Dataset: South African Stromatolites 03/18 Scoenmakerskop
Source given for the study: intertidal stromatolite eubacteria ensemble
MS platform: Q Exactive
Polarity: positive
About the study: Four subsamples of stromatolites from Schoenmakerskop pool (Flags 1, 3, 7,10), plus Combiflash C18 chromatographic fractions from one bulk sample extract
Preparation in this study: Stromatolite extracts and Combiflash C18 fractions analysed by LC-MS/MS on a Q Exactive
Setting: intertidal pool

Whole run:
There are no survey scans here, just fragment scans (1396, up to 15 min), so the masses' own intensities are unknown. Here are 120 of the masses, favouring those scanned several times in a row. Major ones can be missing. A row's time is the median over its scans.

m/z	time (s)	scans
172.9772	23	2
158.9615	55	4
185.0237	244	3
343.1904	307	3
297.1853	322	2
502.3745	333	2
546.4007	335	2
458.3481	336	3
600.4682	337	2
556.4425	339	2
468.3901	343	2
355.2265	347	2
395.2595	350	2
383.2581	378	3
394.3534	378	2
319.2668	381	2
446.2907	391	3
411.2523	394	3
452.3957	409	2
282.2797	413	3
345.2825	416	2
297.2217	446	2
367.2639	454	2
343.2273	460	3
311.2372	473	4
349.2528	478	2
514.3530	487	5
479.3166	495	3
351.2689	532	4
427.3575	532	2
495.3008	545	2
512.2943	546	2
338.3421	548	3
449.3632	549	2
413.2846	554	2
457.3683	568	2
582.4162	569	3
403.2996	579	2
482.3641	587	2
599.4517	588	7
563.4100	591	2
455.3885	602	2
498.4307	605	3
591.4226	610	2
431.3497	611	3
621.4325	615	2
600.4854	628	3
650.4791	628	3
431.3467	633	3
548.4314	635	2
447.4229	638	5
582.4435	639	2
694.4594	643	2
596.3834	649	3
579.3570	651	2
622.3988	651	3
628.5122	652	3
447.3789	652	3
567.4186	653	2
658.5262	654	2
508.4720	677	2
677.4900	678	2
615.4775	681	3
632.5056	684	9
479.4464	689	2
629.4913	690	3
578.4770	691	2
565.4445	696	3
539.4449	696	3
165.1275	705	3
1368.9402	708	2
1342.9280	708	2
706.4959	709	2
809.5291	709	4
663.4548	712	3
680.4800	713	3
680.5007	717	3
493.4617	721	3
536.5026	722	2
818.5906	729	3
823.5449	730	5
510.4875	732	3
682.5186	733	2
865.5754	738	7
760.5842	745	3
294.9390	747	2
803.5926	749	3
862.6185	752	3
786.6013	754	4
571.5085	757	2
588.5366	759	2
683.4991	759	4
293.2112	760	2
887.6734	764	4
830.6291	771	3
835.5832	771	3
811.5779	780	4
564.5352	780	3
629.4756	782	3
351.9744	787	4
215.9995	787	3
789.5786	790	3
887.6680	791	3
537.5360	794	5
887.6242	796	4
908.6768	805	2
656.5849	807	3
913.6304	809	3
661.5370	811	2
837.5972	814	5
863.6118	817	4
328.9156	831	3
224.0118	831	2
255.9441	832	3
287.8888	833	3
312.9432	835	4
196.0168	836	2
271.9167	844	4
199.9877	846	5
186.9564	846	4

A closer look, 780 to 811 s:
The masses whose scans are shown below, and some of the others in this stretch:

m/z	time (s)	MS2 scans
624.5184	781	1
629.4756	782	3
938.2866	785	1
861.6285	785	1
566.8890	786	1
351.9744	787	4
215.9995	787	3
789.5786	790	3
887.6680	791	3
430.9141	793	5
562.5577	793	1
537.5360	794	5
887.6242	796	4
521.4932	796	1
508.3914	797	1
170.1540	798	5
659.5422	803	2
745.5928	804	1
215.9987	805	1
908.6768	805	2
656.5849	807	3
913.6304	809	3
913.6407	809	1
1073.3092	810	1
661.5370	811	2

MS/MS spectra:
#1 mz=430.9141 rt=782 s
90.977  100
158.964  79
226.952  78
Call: Reads as salt cluster ion.

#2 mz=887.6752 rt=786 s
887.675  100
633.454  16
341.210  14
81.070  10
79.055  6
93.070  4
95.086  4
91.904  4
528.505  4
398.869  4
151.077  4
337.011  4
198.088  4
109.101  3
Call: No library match. Formula: undetermined. Fragments with one fitting formula: 109.101 C8H13+, 95.086 C7H11+, 93.070 C7H9+, 81.070 C6H9+, 79.055 C6H7+.

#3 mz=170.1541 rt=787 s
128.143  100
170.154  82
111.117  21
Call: Likely formula C10H19NO ([M+H]+, ion C10H20NO+).
Peak assignments:
  111.117 C8H15+ loss of C2H5NO
  128.143 C8H18N+ loss of C2H2O
  170.154 C10H20NO+ precursor

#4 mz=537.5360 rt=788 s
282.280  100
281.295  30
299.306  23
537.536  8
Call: [M+H]+ of C34H68N2O2; probably N-[2-(hexadecanoylamino)ethyl]hexadecanamide, CCCCCCCCCCCCCCCC(=O)NCCNC(=O)CCCCCCCCCCCCCCC or a near isomer. Class: Fatty Acyls.
Peak assignments:
  281.295 C18H37N2+
  282.280 C18H36NO+
  299.306 C18H39N2O+
  537.536 C34H69N2O2+ precursor

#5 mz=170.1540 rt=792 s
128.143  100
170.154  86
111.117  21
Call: Likely formula C10H19NO ([M+H]+, ion C10H20NO+).
Peak assignments:
  111.117 C8H15+ loss of C2H5NO
  128.143 C8H18N+ loss of C2H2O
  170.154 C10H20NO+ precursor

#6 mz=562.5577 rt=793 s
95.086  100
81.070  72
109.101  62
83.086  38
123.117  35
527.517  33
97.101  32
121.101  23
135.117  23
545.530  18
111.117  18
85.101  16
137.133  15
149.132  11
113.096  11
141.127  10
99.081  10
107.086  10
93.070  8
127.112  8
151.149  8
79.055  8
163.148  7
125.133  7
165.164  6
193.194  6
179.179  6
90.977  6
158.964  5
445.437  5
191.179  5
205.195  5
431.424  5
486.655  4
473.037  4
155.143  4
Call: Ion formula probably C37H72NO2+.
Peak assignments:
  79.055 C6H7+
  81.070 C6H9+
  83.086 C6H11+
  85.101 C6H13+
  93.070 C7H9+
  95.086 C7H11+
  97.101 C7H13+
  99.081 C6H11O+
  107.086 C8H11+
  109.101 C8H13+
  111.117 C8H15+
  113.096 C7H13O+
  123.117 C9H15+
  125.133 C9H17+
  127.112 C8H15O+
  135.117 C10H15+
  137.133 C10H17+
  141.127 C9H17O+
  149.132 C11H17+
  151.149 C11H19+
  163.148 C12H19+
  165.164 C12H21+
  179.179 C13H23+
  191.179 C14H23+
  193.194 C14H25+
  205.195 C15H25+
  431.424 C30H55O+
  527.517 C37H67O+ loss of H2O + NH3
  545.530 C37H69O2+ loss of NH3

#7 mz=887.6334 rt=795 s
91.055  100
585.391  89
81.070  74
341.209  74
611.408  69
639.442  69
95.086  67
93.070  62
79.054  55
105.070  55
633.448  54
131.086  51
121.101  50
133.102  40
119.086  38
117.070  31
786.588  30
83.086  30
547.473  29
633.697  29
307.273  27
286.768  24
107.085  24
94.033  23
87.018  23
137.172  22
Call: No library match. Formula: undetermined. Fragments with one fitting formula: 133.102 C10H13+, 131.086 C10H11+, 119.086 C9H11+, 117.070 C9H9+, 107.085 C8H11+, 105.070 C8H9+, 95.086 C7H11+, 93.070 C7H9+, 91.055 C7H7+, 83.086 C6H11+, 81.070 C6H9+, 79.054 C6H7+. Possible markers: 91.055 (benzyl or tropylium).

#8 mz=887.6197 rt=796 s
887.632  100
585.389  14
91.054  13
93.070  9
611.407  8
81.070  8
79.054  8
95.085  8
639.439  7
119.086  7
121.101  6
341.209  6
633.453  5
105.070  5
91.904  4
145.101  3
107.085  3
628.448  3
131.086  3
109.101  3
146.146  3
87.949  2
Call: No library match. Formula: undetermined. Fragments with one fitting formula: 145.101 C11H13+, 131.086 C10H11+, 119.086 C9H11+, 109.101 C8H13+, 107.085 C8H11+, 105.070 C8H9+, 95.085 C7H11+, 93.070 C7H9+, 91.054 C7H7+, 81.070 C6H9+, 79.054 C6H7+. Possible markers: 91.054 (benzyl or tropylium).

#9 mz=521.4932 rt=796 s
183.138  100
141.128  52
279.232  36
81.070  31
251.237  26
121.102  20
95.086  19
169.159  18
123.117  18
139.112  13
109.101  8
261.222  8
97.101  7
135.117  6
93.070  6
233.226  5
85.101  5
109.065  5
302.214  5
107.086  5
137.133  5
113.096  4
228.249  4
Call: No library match. Candidate ion formulas, none certain: C34H65O3+ 0.88. Assuming C34H65O3+: assigned ions: 279.232 C18H31O2+, 261.222 C18H29O+, 251.237 C17H31O+, 233.226 C17H29+, 183.138 C11H19O2+, 169.159 C11H21O+, 141.128 C9H17O+, 139.112 C9H15O+, 137.133 C10H17+, 135.117 C10H15+, 123.117 C9H15+, 113.096 C7H13O+, 109.101 C8H13+, 109.065 C7H9O+, 107.086 C8H11+, 97.101 C7H13+, 95.086 C7H11+, 93.070 C7H9+, 85.101 C6H13+, 81.070 C6H9+.

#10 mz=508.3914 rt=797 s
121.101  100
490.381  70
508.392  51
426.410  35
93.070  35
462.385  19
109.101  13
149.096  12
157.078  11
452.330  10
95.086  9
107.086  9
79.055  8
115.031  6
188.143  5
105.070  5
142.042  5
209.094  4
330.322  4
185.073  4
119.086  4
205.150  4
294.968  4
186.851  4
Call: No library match. Candidate ion formulas, none certain: C30H55NO3P+ 0.80; C31H55ClNO2+ 0.20. If right, neutral C30H54NO3P, [M+H]+. Assuming C30H55NO3P+: assigned product ions: 452.330 C26H47NO3P+, 426.410 C30H52N+, 188.143 C13H18N+, 109.101 C8H13+, 107.086 C8H11+, 105.070 C8H9+, 95.086 C7H11+, 93.070 C7H9+, 79.055 C6H7+. Precursor loses H2O to 490.381, CH2O2 to 462.385.

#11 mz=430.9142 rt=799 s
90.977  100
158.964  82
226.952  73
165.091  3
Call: Reads as salt cluster ion.

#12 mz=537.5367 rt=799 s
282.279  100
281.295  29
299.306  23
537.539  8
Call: [M+H]+ of C34H68N2O2; probably N-[2-(hexadecanoylamino)ethyl]hexadecanamide, CCCCCCCCCCCCCCCC(=O)NCCNC(=O)CCCCCCCCCCCCCCC or a near isomer.
Peak assignments:
  281.295 C18H37N2+
  282.279 C18H36NO+
  299.306 C18H39N2O+
  537.539 C34H69N2O2+ precursor

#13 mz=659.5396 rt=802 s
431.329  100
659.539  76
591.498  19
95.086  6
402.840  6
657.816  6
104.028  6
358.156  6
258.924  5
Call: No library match. Candidate ion formulas, none certain: C38H76O6P+ 0.27. Fragments with one fitting formula: 95.086 C7H11+.

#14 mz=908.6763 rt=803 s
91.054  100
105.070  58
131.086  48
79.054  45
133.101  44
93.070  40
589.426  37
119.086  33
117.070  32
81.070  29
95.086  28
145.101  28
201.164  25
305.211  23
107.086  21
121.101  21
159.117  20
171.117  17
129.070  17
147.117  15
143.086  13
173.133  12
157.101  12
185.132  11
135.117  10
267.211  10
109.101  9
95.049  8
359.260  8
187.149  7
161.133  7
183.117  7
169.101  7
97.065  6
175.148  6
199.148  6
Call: [M+NH4]+ of TG 56:14, C59H86O6 (rule-based lipid annotation). Sum composition; the individual chains are not resolved.
Peak assignments:
  79.054 C6H7+
  81.070 C6H9+
  91.054 C7H7+
  93.070 C7H9+
  95.049 C6H7O+
  95.086 C7H11+
  97.065 C6H9O+
  105.070 C8H9+
  107.086 C8H11+
  109.101 C8H13+
  117.070 C9H9+
  119.086 C9H11+
  129.070 C10H9+
  131.086 C10H11+
  133.101 C10H13+
  135.117 C10H15+
  143.086 C11H11+
  145.101 C11H13+
  147.117 C11H15+
  157.101 C12H13+
  159.117 C12H15+
  161.133 C12H17+
  169.101 C13H13+
  171.117 C13H15+
  173.133 C13H17+
  175.148 C13H19+
  183.117 C14H15+
  185.132 C14H17+
  187.149 C14H19+
  199.148 C15H19+
  201.164 C15H21+
  267.211 C20H27+
  305.211 C19H29O3+
  359.260 C23H35O3+
  589.426 C39H57O4+

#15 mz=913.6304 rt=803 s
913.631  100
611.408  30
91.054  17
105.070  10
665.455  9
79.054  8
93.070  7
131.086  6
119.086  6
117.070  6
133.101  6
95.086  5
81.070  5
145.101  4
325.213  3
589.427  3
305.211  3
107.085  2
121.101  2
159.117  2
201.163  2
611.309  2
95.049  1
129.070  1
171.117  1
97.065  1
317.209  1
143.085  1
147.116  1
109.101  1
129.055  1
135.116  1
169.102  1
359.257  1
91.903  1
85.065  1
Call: Comes out with scan 14, and the two masses fit one molecule, C59H86O6, as [M+NH4]+ there and [M+Na]+ here. So this ion is probably C59H86NaO6+.
Peak assignments:
  79.054 C6H7+
  81.070 C6H9+
  91.054 C7H7+
  93.070 C7H9+
  95.049 C6H7O+
  95.086 C7H11+
  97.065 C6H9O+
  105.070 C8H9+
  107.085 C8H11+
  117.070 C9H9+
  119.086 C9H11+
  129.070 C10H9+
  131.086 C10H11+
  133.101 C10H13+
  145.101 C11H13+
  159.117 C12H15+
  171.117 C13H15+
  201.163 C15H21+
  305.211 C19H29O3+
  317.209 C18H30NaO3+
  325.213 C20H30NaO2+
  589.427 C39H57O4+
  913.631 C59H86NaO6+ precursor

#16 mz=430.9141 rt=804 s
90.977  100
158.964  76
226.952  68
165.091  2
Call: Reads as salt cluster ion.

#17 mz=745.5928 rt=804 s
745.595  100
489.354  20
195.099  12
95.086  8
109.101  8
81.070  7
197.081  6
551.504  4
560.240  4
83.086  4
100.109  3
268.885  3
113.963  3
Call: Ion formula probably C44H82NaO7+.
Peak assignments:
  81.070 C6H9+
  83.086 C6H11+
  95.086 C7H11+
  109.101 C8H13+
  195.099 C9H16NaO3+
  197.081 C10H13O4+
  489.354 C28H50NaO5+
  745.595 C44H82NaO7+ precursor

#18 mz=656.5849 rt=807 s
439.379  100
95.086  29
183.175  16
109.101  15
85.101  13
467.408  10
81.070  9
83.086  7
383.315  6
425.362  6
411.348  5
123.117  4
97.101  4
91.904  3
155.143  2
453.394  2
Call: [M+NH4]+ of TG 36:0, C39H74O6 (rule-based lipid annotation).
Peak assignments:
  81.070 C6H9+
  83.086 C6H11+
  85.101 C6H13+
  95.086 C7H11+
  97.101 C7H13+
  109.101 C8H13+
  123.117 C9H15+
  183.175 C12H23O+
  383.315 C23H43O4+
  411.348 C25H47O4+
  425.362 C26H49O4+
  439.379 C27H51O4+
  467.408 C29H55O4+

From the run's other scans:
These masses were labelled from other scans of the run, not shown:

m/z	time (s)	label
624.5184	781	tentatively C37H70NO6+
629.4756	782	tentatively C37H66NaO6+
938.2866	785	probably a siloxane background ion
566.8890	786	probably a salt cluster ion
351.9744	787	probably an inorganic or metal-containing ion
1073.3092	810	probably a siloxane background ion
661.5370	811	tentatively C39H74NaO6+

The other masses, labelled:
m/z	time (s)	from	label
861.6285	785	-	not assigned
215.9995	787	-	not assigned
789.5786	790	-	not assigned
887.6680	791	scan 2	not assigned
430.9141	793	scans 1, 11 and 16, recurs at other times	probably a salt cluster ion (perhaps background, or a peak's tail)
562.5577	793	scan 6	tentatively C37H72NO2+
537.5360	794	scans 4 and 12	likely N-[2-(hexadecanoylamino)ethyl]hexadecanamide or an isomer, C34H68N2O2 [M+H]+, usually a lab contaminant
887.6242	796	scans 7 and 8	not assigned
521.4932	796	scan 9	not assigned
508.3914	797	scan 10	not assigned
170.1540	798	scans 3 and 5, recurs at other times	probably C10H19NO [M+H]+ (perhaps background, or a peak's tail)
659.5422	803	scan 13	not assigned
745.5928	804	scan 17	tentatively C44H82NaO7+
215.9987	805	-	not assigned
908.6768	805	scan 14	TG 56:14, C59H86O6 [M+NH4]+
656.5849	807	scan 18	TG 36:0, C39H74O6 [M+NH4]+
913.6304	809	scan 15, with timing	probably [M+Na]+ of the molecule that gives 908.6768 (TG 56:14)
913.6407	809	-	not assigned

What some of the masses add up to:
- At 805 s, 2 masses probably come from one molecule, TG 56:14 (C59H86O6): 908.6768 [M+NH4]+ and 913.6304 [M+Na]+.